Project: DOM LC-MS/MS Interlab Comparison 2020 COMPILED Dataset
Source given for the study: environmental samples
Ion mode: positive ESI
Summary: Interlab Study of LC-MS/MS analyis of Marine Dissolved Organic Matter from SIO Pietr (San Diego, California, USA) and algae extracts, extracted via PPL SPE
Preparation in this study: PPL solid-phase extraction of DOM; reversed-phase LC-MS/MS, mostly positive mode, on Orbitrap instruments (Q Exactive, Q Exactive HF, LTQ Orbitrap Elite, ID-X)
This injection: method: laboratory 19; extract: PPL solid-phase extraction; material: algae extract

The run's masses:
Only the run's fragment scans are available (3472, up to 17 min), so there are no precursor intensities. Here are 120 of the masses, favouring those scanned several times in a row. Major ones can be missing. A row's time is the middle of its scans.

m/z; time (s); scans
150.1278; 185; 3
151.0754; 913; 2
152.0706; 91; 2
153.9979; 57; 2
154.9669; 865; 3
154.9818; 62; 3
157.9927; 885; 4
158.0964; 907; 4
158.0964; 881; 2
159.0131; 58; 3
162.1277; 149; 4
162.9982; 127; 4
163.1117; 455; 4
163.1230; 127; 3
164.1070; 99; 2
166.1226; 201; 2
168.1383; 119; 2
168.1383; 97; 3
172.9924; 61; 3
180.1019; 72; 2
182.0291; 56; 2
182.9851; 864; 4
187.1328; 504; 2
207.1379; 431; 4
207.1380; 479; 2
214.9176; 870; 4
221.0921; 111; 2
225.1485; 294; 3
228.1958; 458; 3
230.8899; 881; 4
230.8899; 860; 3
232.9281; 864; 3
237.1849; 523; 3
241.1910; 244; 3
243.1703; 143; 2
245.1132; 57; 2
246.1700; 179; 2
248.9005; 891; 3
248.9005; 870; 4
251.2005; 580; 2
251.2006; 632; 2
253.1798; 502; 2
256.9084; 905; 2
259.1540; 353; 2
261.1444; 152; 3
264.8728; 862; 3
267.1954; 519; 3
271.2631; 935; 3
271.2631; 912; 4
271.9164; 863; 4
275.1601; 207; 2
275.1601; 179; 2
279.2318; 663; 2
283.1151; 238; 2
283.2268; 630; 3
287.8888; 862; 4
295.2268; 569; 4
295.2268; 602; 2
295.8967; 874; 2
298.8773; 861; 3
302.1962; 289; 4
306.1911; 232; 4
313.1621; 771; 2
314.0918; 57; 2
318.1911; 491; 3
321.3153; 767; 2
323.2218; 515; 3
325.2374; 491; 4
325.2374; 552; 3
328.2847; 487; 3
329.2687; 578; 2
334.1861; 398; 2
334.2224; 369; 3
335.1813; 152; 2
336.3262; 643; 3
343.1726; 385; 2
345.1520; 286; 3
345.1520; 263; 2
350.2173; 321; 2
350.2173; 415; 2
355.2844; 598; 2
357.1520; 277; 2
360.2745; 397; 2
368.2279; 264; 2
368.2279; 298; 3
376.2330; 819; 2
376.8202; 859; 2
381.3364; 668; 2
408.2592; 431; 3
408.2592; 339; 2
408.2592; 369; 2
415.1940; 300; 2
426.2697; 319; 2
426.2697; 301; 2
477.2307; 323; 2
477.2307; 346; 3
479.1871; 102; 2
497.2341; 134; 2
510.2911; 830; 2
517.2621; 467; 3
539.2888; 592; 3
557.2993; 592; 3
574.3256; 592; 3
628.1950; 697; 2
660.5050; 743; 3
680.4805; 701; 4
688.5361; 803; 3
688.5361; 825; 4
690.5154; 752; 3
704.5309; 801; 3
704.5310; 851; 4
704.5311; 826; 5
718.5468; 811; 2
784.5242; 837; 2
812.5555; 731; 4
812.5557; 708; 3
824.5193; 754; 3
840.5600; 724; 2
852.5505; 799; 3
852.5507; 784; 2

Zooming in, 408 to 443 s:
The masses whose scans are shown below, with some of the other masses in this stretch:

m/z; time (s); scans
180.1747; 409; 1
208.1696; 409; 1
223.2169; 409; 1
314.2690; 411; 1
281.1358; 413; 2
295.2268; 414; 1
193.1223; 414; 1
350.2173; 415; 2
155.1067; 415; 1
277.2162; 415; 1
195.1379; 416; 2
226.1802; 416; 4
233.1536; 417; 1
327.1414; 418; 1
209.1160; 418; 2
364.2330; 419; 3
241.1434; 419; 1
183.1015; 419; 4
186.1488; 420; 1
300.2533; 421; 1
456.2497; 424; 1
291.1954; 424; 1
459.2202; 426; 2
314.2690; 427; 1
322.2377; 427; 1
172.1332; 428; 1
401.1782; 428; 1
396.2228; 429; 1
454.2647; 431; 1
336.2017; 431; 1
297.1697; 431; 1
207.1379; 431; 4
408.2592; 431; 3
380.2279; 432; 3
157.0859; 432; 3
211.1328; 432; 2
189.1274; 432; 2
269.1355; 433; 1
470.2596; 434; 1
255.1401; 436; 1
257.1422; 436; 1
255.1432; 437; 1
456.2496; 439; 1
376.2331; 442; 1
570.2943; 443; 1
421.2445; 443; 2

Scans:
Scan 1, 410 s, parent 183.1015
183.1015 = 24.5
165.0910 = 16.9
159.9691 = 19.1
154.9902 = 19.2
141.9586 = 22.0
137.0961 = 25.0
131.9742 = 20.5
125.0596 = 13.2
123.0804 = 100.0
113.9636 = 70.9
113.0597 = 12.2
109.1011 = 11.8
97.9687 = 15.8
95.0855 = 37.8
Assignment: Likely formula C10H14O3 ([M+H]+, ion C10H15O3+). Confidence 0.84.
Peak formulas, by exact mass: 183.1015 = C10H15O3+ precursor; 165.0910 = C10H13O2+; 125.0596 = C7H9O2+; 113.0597 = C6H9O2+; 109.1011 = C8H13+; 95.0855 = C7H11+

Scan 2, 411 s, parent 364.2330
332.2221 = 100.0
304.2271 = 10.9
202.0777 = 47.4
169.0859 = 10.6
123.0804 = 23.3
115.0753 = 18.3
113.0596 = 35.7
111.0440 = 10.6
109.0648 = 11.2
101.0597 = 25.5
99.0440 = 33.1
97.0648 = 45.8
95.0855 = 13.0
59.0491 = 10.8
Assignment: Ion formula probably C17H34NO7+. Confidence 0.62.
Peak formulas, by exact mass: 169.0859 = C9H13O3+; 115.0753 = C6H11O2+; 113.0596 = C6H9O2+; 111.0440 = C6H7O2+; 109.0648 = C7H9O+; 101.0597 = C5H9O2+; 99.0440 = C5H7O2+; 97.0648 = C6H9O+; 95.0855 = C7H11+; 59.0491 = C3H7O+

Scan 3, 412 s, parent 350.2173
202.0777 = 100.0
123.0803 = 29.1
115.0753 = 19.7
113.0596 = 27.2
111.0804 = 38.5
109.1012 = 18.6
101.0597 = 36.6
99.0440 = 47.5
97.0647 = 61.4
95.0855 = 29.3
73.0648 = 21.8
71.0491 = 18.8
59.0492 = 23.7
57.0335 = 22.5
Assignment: Likely formula C16H28O7 ([M+NH4]+, ion C16H32NO7+). Confidence 0.93.
Peak formulas, by exact mass: 115.0753 = C6H11O2+; 113.0596 = C6H9O2+; 111.0804 = C7H11O+; 109.1012 = C8H13+; 101.0597 = C5H9O2+; 99.0440 = C5H7O2+; 97.0647 = C6H9O+; 95.0855 = C7H11+; 73.0648 = C4H9O+; 71.0491 = C4H7O+; 59.0492 = C3H7O+; 57.0335 = C3H5O+

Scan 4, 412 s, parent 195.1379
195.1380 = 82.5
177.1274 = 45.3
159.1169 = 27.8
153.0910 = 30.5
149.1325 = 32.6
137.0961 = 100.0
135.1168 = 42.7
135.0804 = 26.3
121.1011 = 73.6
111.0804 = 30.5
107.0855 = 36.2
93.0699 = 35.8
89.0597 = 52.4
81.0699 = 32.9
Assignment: Likely formula C12H18O2 ([M+H]+, ion C12H19O2+). Confidence 0.87.
Peak formulas, by exact mass: 195.1380 = C12H19O2+ precursor; 177.1274 = C12H17O+; 159.1169 = C12H15+; 153.0910 = C9H13O2+; 149.1325 = C11H17+; 135.1168 = C10H15+; 135.0804 = C9H11O+; 111.0804 = C7H11O+; 107.0855 = C8H11+; 93.0699 = C7H9+; 81.0699 = C6H9+

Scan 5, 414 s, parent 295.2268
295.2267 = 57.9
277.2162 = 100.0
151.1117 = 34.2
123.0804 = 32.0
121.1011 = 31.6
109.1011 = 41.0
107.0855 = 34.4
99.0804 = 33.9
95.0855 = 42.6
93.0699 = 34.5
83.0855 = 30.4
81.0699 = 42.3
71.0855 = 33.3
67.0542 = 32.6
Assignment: The ion is C18H31O3+. Confidence 1.00.
Peak formulas, by exact mass: 295.2267 = C18H31O3+ precursor; 277.2162 = C18H29O2+; 151.1117 = C10H15O+; 109.1011 = C8H13+; 107.0855 = C8H11+; 99.0804 = C6H11O+; 95.0855 = C7H11+; 93.0699 = C7H9+; 83.0855 = C6H11+; 81.0699 = C6H9+; 71.0855 = C5H11+; 67.0542 = C5H7+

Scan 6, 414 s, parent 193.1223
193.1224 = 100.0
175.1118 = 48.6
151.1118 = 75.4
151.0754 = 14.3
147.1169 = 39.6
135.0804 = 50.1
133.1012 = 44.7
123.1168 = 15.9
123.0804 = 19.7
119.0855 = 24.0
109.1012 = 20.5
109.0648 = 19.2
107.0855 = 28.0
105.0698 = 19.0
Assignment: The ion is C12H17O2+. Confidence 1.00.
Peak formulas, by exact mass: 193.1224 = C12H17O2+ precursor; 175.1118 = C12H15O+; 151.1118 = C10H15O+; 151.0754 = C9H11O2+; 147.1169 = C11H15+; 135.0804 = C9H11O+; 133.1012 = C10H13+; 119.0855 = C9H11+; 109.1012 = C8H13+; 109.0648 = C7H9O+; 107.0855 = C8H11+; 105.0698 = C8H9+

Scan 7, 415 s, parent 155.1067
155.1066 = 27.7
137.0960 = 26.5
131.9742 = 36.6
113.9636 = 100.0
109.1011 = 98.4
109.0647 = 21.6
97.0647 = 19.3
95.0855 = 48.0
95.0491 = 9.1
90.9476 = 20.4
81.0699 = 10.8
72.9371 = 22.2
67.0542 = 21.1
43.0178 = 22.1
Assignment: Likely formula C9H14O2 ([M+H]+, ion C9H15O2+). Confidence 0.82.
Ranked candidates for C9H14O2 [M+H]+: 10% 4-Oxo-2-nonenal, CCCCCC(=O)C=CC=O; 10% 5-pentyl-3H-furan-2-one, CCCCCC1=CCC(=O)O1; 3% 2-propan-2-ylcyclohexane-1,4-dione, CC(C)C1CC(=O)CCC1=O; 77% other
Peak formulas, by exact mass: 155.1066 = C9H15O2+ precursor; 109.1011 = C8H13+; 109.0647 = C7H9O+; 97.0647 = C6H9O+; 95.0855 = C7H11+; 95.0491 = C6H7O+; 81.0699 = C6H9+; 67.0542 = C5H7+; 43.0178 = C2H3O+

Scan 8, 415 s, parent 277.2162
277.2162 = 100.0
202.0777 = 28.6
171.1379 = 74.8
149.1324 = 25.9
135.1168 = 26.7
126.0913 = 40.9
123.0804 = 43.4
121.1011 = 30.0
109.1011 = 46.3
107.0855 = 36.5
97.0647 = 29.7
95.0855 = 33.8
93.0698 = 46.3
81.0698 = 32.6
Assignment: The ion is C18H29O2+. Confidence 1.00.
Peak formulas, by exact mass: 277.2162 = C18H29O2+ precursor; 171.1379 = C10H19O2+; 149.1324 = C11H17+; 135.1168 = C10H15+; 109.1011 = C8H13+; 107.0855 = C8H11+; 97.0647 = C6H9O+; 95.0855 = C7H11+; 93.0698 = C7H9+; 81.0698 = C6H9+

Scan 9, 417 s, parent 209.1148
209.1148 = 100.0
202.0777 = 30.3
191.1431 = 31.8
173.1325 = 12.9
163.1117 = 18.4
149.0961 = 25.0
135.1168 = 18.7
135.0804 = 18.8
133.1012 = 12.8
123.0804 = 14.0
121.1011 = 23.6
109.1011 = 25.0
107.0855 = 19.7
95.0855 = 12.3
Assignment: Ion formula probably C10H18NaO3+. This scan alone may not settle the call. Confidence 0.87.
Peak formulas, by exact mass: 209.1148 = C10H18NaO3+ precursor; 149.0961 = C10H13O+; 135.1168 = C10H15+; 135.0804 = C9H11O+; 133.1012 = C10H13+; 109.1011 = C8H13+; 107.0855 = C8H11+; 95.0855 = C7H11+

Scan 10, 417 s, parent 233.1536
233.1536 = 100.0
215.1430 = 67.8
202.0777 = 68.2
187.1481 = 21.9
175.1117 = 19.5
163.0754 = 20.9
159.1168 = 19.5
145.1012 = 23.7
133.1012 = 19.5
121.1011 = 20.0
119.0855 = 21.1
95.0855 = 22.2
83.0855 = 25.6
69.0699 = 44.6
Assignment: The ion is C15H21O2+. Confidence 1.00.
Peak formulas, by exact mass: 233.1536 = C15H21O2+ precursor; 215.1430 = C15H19O+; 187.1481 = C14H19+; 175.1117 = C12H15O+; 163.0754 = C10H11O2+; 159.1168 = C12H15+; 145.1012 = C11H13+; 133.1012 = C10H13+; 119.0855 = C9H11+; 95.0855 = C7H11+; 83.0855 = C6H11+; 69.0699 = C5H9+

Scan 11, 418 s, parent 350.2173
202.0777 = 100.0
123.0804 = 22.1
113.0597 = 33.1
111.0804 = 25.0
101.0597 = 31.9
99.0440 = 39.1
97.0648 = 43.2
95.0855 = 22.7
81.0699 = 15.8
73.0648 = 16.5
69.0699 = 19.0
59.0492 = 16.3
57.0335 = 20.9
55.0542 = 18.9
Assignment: Likely formula C16H28O7 ([M+NH4]+, ion C16H32NO7+). Confidence 0.93.
Peak formulas, by exact mass: 113.0597 = C6H9O2+; 111.0804 = C7H11O+; 101.0597 = C5H9O2+; 99.0440 = C5H7O2+; 97.0648 = C6H9O+; 95.0855 = C7H11+; 81.0699 = C6H9+; 73.0648 = C4H9O+; 69.0699 = C5H9+; 59.0492 = C3H7O+; 57.0335 = C3H5O+; 55.0542 = C4H7+

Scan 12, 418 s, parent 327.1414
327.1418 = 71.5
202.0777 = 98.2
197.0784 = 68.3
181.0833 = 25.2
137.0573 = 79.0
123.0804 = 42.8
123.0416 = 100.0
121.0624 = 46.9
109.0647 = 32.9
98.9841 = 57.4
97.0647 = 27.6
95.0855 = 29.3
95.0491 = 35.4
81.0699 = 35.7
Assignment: Likely formula C14H24O7 ([M+Na]+, ion C14H24NaO7+). This scan alone may not settle the call. Confidence 0.73.
Peak formulas, by exact mass: 327.1418 = C14H24NaO7+ precursor; 197.0784 = C8H14NaO4+; 181.0833 = C8H14NaO3+; 137.0573 = C6H10NaO2+; 123.0416 = C5H8NaO2+; 121.0624 = C6H10NaO+; 109.0647 = C7H9O+; 97.0647 = C6H9O+; 95.0855 = C7H11+; 95.0491 = C6H7O+; 81.0699 = C6H9+

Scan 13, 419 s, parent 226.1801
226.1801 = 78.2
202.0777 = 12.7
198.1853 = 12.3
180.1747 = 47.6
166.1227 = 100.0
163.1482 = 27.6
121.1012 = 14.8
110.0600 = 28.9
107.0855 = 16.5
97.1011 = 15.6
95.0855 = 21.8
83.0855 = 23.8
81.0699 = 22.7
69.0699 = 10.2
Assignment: The ion is C13H24NO2+. Confidence 1.00.
Ranked candidates: 9% 13-amino-13-oxotridecanoic acid, NC(=O)CCCCCCCCCCCC(=O)O as [M+H-H2O]+ (in silico); 3% azacyclotetradecane-2,14-dione, O=C1CCCCCCCCCCCC(=O)N1 as [M+H]+; 3% 12-(methylamino)-12-oxododecanoic acid, CNC(=O)CCCCCCCCCCC(=O)O as [M+H-H2O]+; 85% other
Peak formulas, by exact mass: 226.1801 = C13H24NO2+ precursor; 198.1853 = C12H24NO+; 180.1747 = C12H22N+; 166.1227 = C10H16NO+; 163.1482 = C12H19+; 110.0600 = C6H8NO+; 107.0855 = C8H11+; 97.1011 = C7H13+; 95.0855 = C7H11+; 83.0855 = C6H11+; 81.0699 = C6H9+; 69.0699 = C5H9+

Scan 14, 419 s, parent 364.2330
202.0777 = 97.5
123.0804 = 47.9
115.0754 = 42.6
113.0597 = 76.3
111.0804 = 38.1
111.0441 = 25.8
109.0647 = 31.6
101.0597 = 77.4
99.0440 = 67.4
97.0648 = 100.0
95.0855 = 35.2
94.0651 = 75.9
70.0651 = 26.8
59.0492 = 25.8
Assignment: Ion formula probably C17H34NO7+. Confidence 0.62.
Peak formulas, by exact mass: 115.0754 = C6H11O2+; 113.0597 = C6H9O2+; 111.0804 = C7H11O+; 111.0441 = C6H7O2+; 109.0647 = C7H9O+; 101.0597 = C5H9O2+; 99.0440 = C5H7O2+; 97.0648 = C6H9O+; 95.0855 = C7H11+; 59.0492 = C3H7O+

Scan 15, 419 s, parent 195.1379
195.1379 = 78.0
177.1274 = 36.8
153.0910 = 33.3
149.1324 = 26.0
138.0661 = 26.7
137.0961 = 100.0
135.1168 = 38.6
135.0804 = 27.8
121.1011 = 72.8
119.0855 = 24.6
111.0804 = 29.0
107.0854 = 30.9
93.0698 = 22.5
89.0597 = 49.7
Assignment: Likely formula C12H18O2 ([M+H]+, ion C12H19O2+). Confidence 0.88.
Peak formulas, by exact mass: 195.1379 = C12H19O2+ precursor; 177.1274 = C12H17O+; 153.0910 = C9H13O2+; 149.1324 = C11H17+; 135.1168 = C10H15+; 135.0804 = C9H11O+; 119.0855 = C9H11+; 111.0804 = C7H11O+; 107.0854 = C8H11+; 93.0698 = C7H9+

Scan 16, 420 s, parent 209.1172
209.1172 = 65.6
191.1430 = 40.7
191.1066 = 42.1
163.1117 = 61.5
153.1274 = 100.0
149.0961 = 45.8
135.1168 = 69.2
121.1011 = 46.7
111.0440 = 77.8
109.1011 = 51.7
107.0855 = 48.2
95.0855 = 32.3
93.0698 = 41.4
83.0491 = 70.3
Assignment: The ion is C12H17O3+. Confidence 1.00.
Peak formulas, by exact mass: 209.1172 = C12H17O3+ precursor; 191.1066 = C12H15O2+; 163.1117 = C11H15O+; 153.1274 = C10H17O+; 149.0961 = C10H13O+; 135.1168 = C10H15+; 111.0440 = C6H7O2+; 109.1011 = C8H13+; 107.0855 = C8H11+; 95.0855 = C7H11+; 93.0698 = C7H9+; 83.0491 = C5H7O+

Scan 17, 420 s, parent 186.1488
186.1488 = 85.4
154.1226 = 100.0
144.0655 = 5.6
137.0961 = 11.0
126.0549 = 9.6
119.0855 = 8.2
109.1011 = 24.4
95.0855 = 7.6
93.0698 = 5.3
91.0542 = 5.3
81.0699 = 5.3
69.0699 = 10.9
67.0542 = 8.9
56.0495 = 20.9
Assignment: The ion is C10H20NO2+. Confidence 1.00.
Peak formulas, by exact mass: 186.1488 = C10H20NO2+ precursor; 154.1226 = C9H16NO+; 119.0855 = C9H11+; 109.1011 = C8H13+; 95.0855 = C7H11+; 93.0698 = C7H9+; 91.0542 = C7H7+; 81.0699 = C6H9+; 69.0699 = C5H9+; 67.0542 = C5H7+; 56.0495 = C3H6N+

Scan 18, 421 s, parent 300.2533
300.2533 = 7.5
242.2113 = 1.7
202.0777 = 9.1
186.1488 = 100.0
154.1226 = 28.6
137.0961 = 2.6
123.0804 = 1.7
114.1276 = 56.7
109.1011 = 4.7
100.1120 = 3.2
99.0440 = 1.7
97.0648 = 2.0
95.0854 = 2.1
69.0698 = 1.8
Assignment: Ion formula probably C17H34NO3+. Confidence 0.86.
Peak formulas, by exact mass: 300.2533 = C17H34NO3+ precursor; 186.1488 = C10H20NO2+; 154.1226 = C9H16NO+; 114.1276 = C7H16N+; 109.1011 = C8H13+

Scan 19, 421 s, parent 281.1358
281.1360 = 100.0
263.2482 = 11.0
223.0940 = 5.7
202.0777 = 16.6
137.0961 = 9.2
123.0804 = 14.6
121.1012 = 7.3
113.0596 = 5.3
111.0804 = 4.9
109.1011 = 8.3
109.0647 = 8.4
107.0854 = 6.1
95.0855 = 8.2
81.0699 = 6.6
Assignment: The ion is C13H22NaO5+. Another ion of the same compound would help confirm this. Confidence 0.98.
Peak formulas, by exact mass: 281.1360 = C13H22NaO5+ precursor; 223.0940 = C10H16NaO4+; 113.0596 = C6H9O2+; 111.0804 = C7H11O+; 109.1011 = C8H13+; 109.0647 = C7H9O+; 107.0854 = C8H11+; 95.0855 = C7H11+; 81.0699 = C6H9+

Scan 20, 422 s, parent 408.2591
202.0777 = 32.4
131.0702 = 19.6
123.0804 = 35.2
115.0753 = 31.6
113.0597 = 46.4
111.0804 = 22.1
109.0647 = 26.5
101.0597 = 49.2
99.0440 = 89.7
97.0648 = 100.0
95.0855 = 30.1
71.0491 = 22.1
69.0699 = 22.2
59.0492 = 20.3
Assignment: Likely formula C19H34O8 ([M+NH4]+, ion C19H38NO8+). Confidence 0.96.
Peak formulas, by exact mass: 131.0702 = C6H11O3+; 115.0753 = C6H11O2+; 113.0597 = C6H9O2+; 111.0804 = C7H11O+; 109.0647 = C7H9O+; 101.0597 = C5H9O2+; 99.0440 = C5H7O2+; 97.0648 = C6H9O+; 95.0855 = C7H11+; 71.0491 = C4H7O+; 69.0699 = C5H9+; 59.0492 = C3H7O+

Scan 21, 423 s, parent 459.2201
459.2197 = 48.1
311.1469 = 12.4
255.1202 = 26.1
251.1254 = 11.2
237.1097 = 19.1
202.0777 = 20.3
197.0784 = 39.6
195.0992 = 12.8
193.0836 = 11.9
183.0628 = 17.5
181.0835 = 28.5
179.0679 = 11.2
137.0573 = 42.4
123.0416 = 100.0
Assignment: Reads as magnesium adduct ion (MgC16H38N3O8Cl+). Confidence 0.57.

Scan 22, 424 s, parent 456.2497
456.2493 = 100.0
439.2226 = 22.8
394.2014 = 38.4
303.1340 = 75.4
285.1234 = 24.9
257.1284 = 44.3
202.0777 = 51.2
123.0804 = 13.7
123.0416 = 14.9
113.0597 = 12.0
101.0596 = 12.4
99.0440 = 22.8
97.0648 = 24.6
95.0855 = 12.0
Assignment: The ion is C25H34N3O5+. This scan alone may not settle the call. Confidence 0.95.
Peak formulas, by exact mass: 456.2493 = C25H34N3O5+ precursor; 439.2226 = C25H31N2O5+; 394.2014 = C24H28NO4+; 303.1340 = C16H19N2O4+; 285.1234 = C16H17N2O3+; 257.1284 = C15H17N2O2+; 113.0597 = C6H9O2+; 101.0596 = C5H9O2+; 99.0440 = C5H7O2+; 97.0648 = C6H9O+; 95.0855 = C7H11+

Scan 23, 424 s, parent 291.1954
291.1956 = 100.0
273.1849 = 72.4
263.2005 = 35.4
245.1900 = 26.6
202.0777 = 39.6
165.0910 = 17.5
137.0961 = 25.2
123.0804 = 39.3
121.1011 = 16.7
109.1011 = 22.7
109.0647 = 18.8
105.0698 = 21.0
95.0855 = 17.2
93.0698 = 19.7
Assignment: The ion is C18H27O3+. Confidence 1.00.
Peak formulas, by exact mass: 291.1956 = C18H27O3+ precursor; 273.1849 = C18H25O2+; 263.2005 = C17H27O2+; 245.1900 = C17H25O+; 165.0910 = C10H13O2+; 109.1011 = C8H13+; 109.0647 = C7H9O+; 105.0698 = C8H9+; 95.0855 = C7H11+; 93.0698 = C7H9+

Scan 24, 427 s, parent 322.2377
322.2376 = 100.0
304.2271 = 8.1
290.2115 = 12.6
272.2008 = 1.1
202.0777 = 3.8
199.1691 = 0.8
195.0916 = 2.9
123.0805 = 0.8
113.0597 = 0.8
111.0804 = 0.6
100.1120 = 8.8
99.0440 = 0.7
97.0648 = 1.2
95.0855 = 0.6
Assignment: Likely formula C19H31NO3 ([M+H]+, ion C19H32NO3+). Confidence 0.87.
Peak formulas, by exact mass: 322.2376 = C19H32NO3+ precursor; 304.2271 = C19H30NO2+; 290.2115 = C18H28NO2+; 272.2008 = C18H26NO+; 199.1691 = C12H23O2+; 113.0597 = C6H9O2+; 111.0804 = C7H11O+; 100.1120 = C6H14N+; 99.0440 = C5H7O2+; 97.0648 = C6H9O+; 95.0855 = C7H11+

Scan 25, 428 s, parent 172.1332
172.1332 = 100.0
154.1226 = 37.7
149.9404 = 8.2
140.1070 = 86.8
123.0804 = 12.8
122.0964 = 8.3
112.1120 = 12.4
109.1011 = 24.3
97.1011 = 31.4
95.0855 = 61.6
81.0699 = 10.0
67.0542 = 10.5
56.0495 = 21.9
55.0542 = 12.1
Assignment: The ion is C9H18NO2+. Confidence 1.00.
Peak formulas, by exact mass: 172.1332 = C9H18NO2+ precursor; 154.1226 = C9H16NO+; 140.1070 = C8H14NO+; 122.0964 = C8H12N+; 112.1120 = C7H14N+; 109.1011 = C8H13+; 97.1011 = C7H13+; 95.0855 = C7H11+; 81.0699 = C6H9+; 67.0542 = C5H7+; 56.0495 = C3H6N+; 55.0542 = C4H7+

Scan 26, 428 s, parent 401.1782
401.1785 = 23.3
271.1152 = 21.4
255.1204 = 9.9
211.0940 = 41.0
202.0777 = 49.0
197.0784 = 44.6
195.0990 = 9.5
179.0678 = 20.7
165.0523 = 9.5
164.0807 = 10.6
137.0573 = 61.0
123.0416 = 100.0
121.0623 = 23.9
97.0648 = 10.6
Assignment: Likely formula C17H30O9 ([M+Na]+, ion C17H30NaO9+). Confidence 0.83.
Peak formulas, by exact mass: 401.1785 = C17H30NaO9+ precursor; 271.1152 = C11H20NaO6+; 255.1204 = C11H20NaO5+; 211.0940 = C9H16NaO4+; 197.0784 = C8H14NaO4+; 195.0990 = C9H16NaO3+; 179.0678 = C8H12NaO3+; 165.0523 = C7H10NaO3+; 137.0573 = C6H10NaO2+; 123.0416 = C5H8NaO2+; 121.0623 = C6H10NaO+; 97.0648 = C6H9O+

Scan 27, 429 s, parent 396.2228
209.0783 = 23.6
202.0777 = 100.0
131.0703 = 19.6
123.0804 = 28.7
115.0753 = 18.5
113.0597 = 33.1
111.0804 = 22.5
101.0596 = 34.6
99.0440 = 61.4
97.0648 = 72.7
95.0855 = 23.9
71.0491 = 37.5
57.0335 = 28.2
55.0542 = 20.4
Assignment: Comes out with scan 26, and together they fit one molecule, C17H30O9, as [M+Na]+ there and [M+NH4]+ here. The ion is then C17H34NO9+.
Peak formulas, by exact mass: 131.0703 = C6H11O3+; 115.0753 = C6H11O2+; 113.0597 = C6H9O2+; 111.0804 = C7H11O+; 101.0596 = C5H9O2+; 99.0440 = C5H7O2+; 97.0648 = C6H9O+; 95.0855 = C7H11+; 71.0491 = C4H7O+; 57.0335 = C3H5O+; 55.0542 = C4H7+

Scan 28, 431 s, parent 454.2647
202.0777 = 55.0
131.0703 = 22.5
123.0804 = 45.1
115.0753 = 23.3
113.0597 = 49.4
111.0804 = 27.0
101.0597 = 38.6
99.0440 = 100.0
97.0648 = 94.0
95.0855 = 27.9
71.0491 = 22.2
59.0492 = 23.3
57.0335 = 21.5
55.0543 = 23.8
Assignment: Likely formula C20H36O10 ([M+NH4]+, ion C20H40NO10+). Confidence 0.85.
Peak formulas, by exact mass: 131.0703 = C6H11O3+; 115.0753 = C6H11O2+; 113.0597 = C6H9O2+; 111.0804 = C7H11O+; 101.0597 = C5H9O2+; 99.0440 = C5H7O2+; 97.0648 = C6H9O+; 95.0855 = C7H11+; 71.0491 = C4H7O+; 59.0492 = C3H7O+; 57.0335 = C3H5O+; 55.0543 = C4H7+

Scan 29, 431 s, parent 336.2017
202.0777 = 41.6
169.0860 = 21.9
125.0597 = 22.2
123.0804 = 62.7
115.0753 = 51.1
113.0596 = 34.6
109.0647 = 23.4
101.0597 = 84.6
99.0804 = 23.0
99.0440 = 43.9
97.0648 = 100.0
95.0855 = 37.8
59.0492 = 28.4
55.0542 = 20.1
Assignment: Likely formula C15H26O7 ([M+NH4]+, ion C15H30NO7+). Confidence 0.87.
Peak formulas, by exact mass: 169.0860 = C9H13O3+; 125.0597 = C7H9O2+; 115.0753 = C6H11O2+; 113.0596 = C6H9O2+; 109.0647 = C7H9O+; 101.0597 = C5H9O2+; 99.0804 = C6H11O+; 99.0440 = C5H7O2+; 97.0648 = C6H9O+; 95.0855 = C7H11+; 59.0492 = C3H7O+; 55.0542 = C4H7+

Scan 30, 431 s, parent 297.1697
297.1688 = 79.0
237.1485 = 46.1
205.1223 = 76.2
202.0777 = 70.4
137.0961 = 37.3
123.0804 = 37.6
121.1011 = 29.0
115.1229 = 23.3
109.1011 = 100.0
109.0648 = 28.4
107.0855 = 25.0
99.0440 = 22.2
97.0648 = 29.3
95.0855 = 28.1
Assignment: The ion is C16H25O5+. Confidence 0.99.
Peak formulas, by exact mass: 297.1688 = C16H25O5+ precursor; 237.1485 = C14H21O3+; 205.1223 = C13H17O2+; 109.1011 = C8H13+; 109.0648 = C7H9O+; 107.0855 = C8H11+; 99.0440 = C5H7O2+; 97.0648 = C6H9O+; 95.0855 = C7H11+

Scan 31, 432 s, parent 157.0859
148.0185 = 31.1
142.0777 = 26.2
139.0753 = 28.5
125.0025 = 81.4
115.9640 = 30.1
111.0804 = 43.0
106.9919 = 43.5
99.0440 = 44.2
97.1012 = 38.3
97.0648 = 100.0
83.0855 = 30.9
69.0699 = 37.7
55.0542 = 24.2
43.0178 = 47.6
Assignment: Likely formula C8H12O3 ([M+H]+, ion C8H13O3+). Confidence 0.85.
Peak formulas, by exact mass: 139.0753 = C8H11O2+; 111.0804 = C7H11O+; 99.0440 = C5H7O2+; 97.0648 = C6H9O+; 83.0855 = C6H11+; 69.0699 = C5H9+; 55.0542 = C4H7+; 43.0178 = C2H3O+

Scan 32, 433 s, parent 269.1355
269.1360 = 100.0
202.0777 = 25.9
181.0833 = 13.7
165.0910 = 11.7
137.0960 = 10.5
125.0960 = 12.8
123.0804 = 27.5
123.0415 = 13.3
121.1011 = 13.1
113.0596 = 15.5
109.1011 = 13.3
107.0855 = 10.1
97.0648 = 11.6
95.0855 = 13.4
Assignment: Ion formula probably C12H22NaO5+. Another ion of the same compound would help confirm this. Confidence 0.88.
Peak formulas, by exact mass: 269.1360 = C12H22NaO5+ precursor; 181.0833 = C8H14NaO3+; 165.0910 = C10H13O2+; 123.0415 = C5H8NaO2+; 113.0596 = C6H9O2+; 109.1011 = C8H13+; 107.0855 = C8H11+; 97.0648 = C6H9O+; 95.0855 = C7H11+

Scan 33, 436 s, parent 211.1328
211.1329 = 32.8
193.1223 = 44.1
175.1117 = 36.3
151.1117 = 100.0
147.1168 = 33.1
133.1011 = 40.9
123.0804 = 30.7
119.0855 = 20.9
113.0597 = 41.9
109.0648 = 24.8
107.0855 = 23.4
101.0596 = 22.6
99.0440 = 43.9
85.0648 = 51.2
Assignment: The ion is C12H19O3+. Confidence 1.00.
Peak formulas, by exact mass: 211.1329 = C12H19O3+ precursor; 193.1223 = C12H17O2+; 175.1117 = C12H15O+; 151.1117 = C10H15O+; 147.1168 = C11H15+; 133.1011 = C10H13+; 119.0855 = C9H11+; 113.0597 = C6H9O2+; 109.0648 = C7H9O+; 107.0855 = C8H11+; 101.0596 = C5H9O2+; 99.0440 = C5H7O2+; 85.0648 = C5H9O+

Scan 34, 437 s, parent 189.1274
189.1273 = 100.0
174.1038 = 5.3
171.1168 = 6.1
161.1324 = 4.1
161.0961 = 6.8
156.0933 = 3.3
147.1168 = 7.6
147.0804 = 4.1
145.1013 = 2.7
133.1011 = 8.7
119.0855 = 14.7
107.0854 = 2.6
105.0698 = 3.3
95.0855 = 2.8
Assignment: The ion is C13H17O+. Confidence 1.00.
Peak formulas, by exact mass: 189.1273 = C13H17O+ precursor; 174.1038 = C12H14O+•; 171.1168 = C13H15+; 161.1324 = C12H17+; 161.0961 = C11H13O+; 156.0933 = C12H12+•; 147.1168 = C11H15+; 147.0804 = C10H11O+; 145.1013 = C11H13+; 133.1011 = C10H13+; 119.0855 = C9H11+; 107.0854 = C8H11+; 105.0698 = C8H9+; 95.0855 = C7H11+

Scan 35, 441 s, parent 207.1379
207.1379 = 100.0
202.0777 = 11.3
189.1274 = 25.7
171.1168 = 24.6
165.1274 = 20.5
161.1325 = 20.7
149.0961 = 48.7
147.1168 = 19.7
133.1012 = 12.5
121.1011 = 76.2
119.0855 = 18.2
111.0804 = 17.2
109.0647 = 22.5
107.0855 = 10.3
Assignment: The ion is C13H19O2+. Confidence 1.00.
Peak formulas, by exact mass: 207.1379 = C13H19O2+ precursor; 189.1274 = C13H17O+; 171.1168 = C13H15+; 165.1274 = C11H17O+; 161.1325 = C12H17+; 149.0961 = C10H13O+; 147.1168 = C11H15+; 133.1012 = C10H13+; 119.0855 = C9H11+; 111.0804 = C7H11O+; 109.0647 = C7H9O+; 107.0855 = C8H11+

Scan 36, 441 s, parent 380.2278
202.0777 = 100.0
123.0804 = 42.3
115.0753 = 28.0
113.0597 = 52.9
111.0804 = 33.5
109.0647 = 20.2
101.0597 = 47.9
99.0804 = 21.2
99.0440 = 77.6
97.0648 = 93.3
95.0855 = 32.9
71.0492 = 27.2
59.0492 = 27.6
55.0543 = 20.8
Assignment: Likely formula C17H30O8 ([M+NH4]+, ion C17H34NO8+). Confidence 0.94.
Peak formulas, by exact mass: 115.0753 = C6H11O2+; 113.0597 = C6H9O2+; 111.0804 = C7H11O+; 109.0647 = C7H9O+; 101.0597 = C5H9O2+; 99.0804 = C6H11O+; 99.0440 = C5H7O2+; 97.0648 = C6H9O+; 95.0855 = C7H11+; 71.0492 = C4H7O+; 59.0492 = C3H7O+; 55.0543 = C4H7+

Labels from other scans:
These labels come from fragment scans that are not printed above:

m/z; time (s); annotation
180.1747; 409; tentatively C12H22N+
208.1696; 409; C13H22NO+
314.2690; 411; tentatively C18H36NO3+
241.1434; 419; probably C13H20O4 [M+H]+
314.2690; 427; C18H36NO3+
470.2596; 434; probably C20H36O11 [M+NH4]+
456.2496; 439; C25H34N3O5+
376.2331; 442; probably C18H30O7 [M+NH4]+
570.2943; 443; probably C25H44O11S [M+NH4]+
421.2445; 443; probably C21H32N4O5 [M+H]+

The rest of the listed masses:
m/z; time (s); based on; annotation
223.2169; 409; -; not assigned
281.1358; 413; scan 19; probably C13H22NaO5+
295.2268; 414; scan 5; C18H31O3+
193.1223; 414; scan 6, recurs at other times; C12H17O2+ (perhaps background, or a peak's tail)
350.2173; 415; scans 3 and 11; probably C16H28O7 [M+NH4]+
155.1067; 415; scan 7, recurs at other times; probably C9H14O2 [M+H]+ (perhaps background, or a peak's tail)
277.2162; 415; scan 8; C18H29O2+
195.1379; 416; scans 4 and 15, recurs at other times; probably C12H18O2 [M+H]+ (perhaps background, or a peak's tail)
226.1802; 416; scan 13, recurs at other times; C13H24NO2+ (perhaps background, or a peak's tail)
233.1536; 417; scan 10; C15H21O2+
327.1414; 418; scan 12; probably C14H24O7 [M+Na]+
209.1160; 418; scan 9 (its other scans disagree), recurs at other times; tentatively C10H18NaO3+ (perhaps background, or a peak's tail)
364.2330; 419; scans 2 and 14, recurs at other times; tentatively C17H34NO7+ (perhaps background, or a peak's tail)
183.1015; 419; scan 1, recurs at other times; probably C10H14O3 [M+H]+ (perhaps background, or a peak's tail)
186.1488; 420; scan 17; C10H20NO2+
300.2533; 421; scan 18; tentatively C17H34NO3+
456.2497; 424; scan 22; probably C25H34N3O5+
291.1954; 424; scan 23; C18H27O3+
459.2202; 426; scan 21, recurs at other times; probably a magnesium adduct ion (perhaps background, or a peak's tail)
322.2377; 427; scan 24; probably C19H31NO3 [M+H]+
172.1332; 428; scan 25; C9H18NO2+
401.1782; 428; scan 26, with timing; probably [M+Na]+ of the molecule that gives 396.2228 (C17H30O9)
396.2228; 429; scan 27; probably C17H30O9 [M+NH4]+
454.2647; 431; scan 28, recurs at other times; probably C20H36O10 [M+NH4]+ (perhaps background, or a peak's tail)
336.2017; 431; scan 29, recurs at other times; probably C15H26O7 [M+NH4]+ (perhaps background, or a peak's tail)
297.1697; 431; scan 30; C16H25O5+
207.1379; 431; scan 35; C13H19O2+
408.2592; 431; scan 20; probably C19H34O8 [M+NH4]+
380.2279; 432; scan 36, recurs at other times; probably C17H30O8 [M+NH4]+ (perhaps background, or a peak's tail)
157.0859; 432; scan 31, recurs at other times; probably C8H12O3 [M+H]+ (perhaps background, or a peak's tail)
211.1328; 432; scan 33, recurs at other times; C12H19O3+ (perhaps background, or a peak's tail)
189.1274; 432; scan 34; C13H17O+
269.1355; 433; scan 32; tentatively C12H22NaO5+
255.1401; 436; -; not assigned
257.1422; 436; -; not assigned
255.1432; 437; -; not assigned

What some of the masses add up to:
- At 429 s, 2 masses probably come from one molecule, C17H30O9: 396.2228 [M+NH4]+ and 401.1782 [M+Na]+.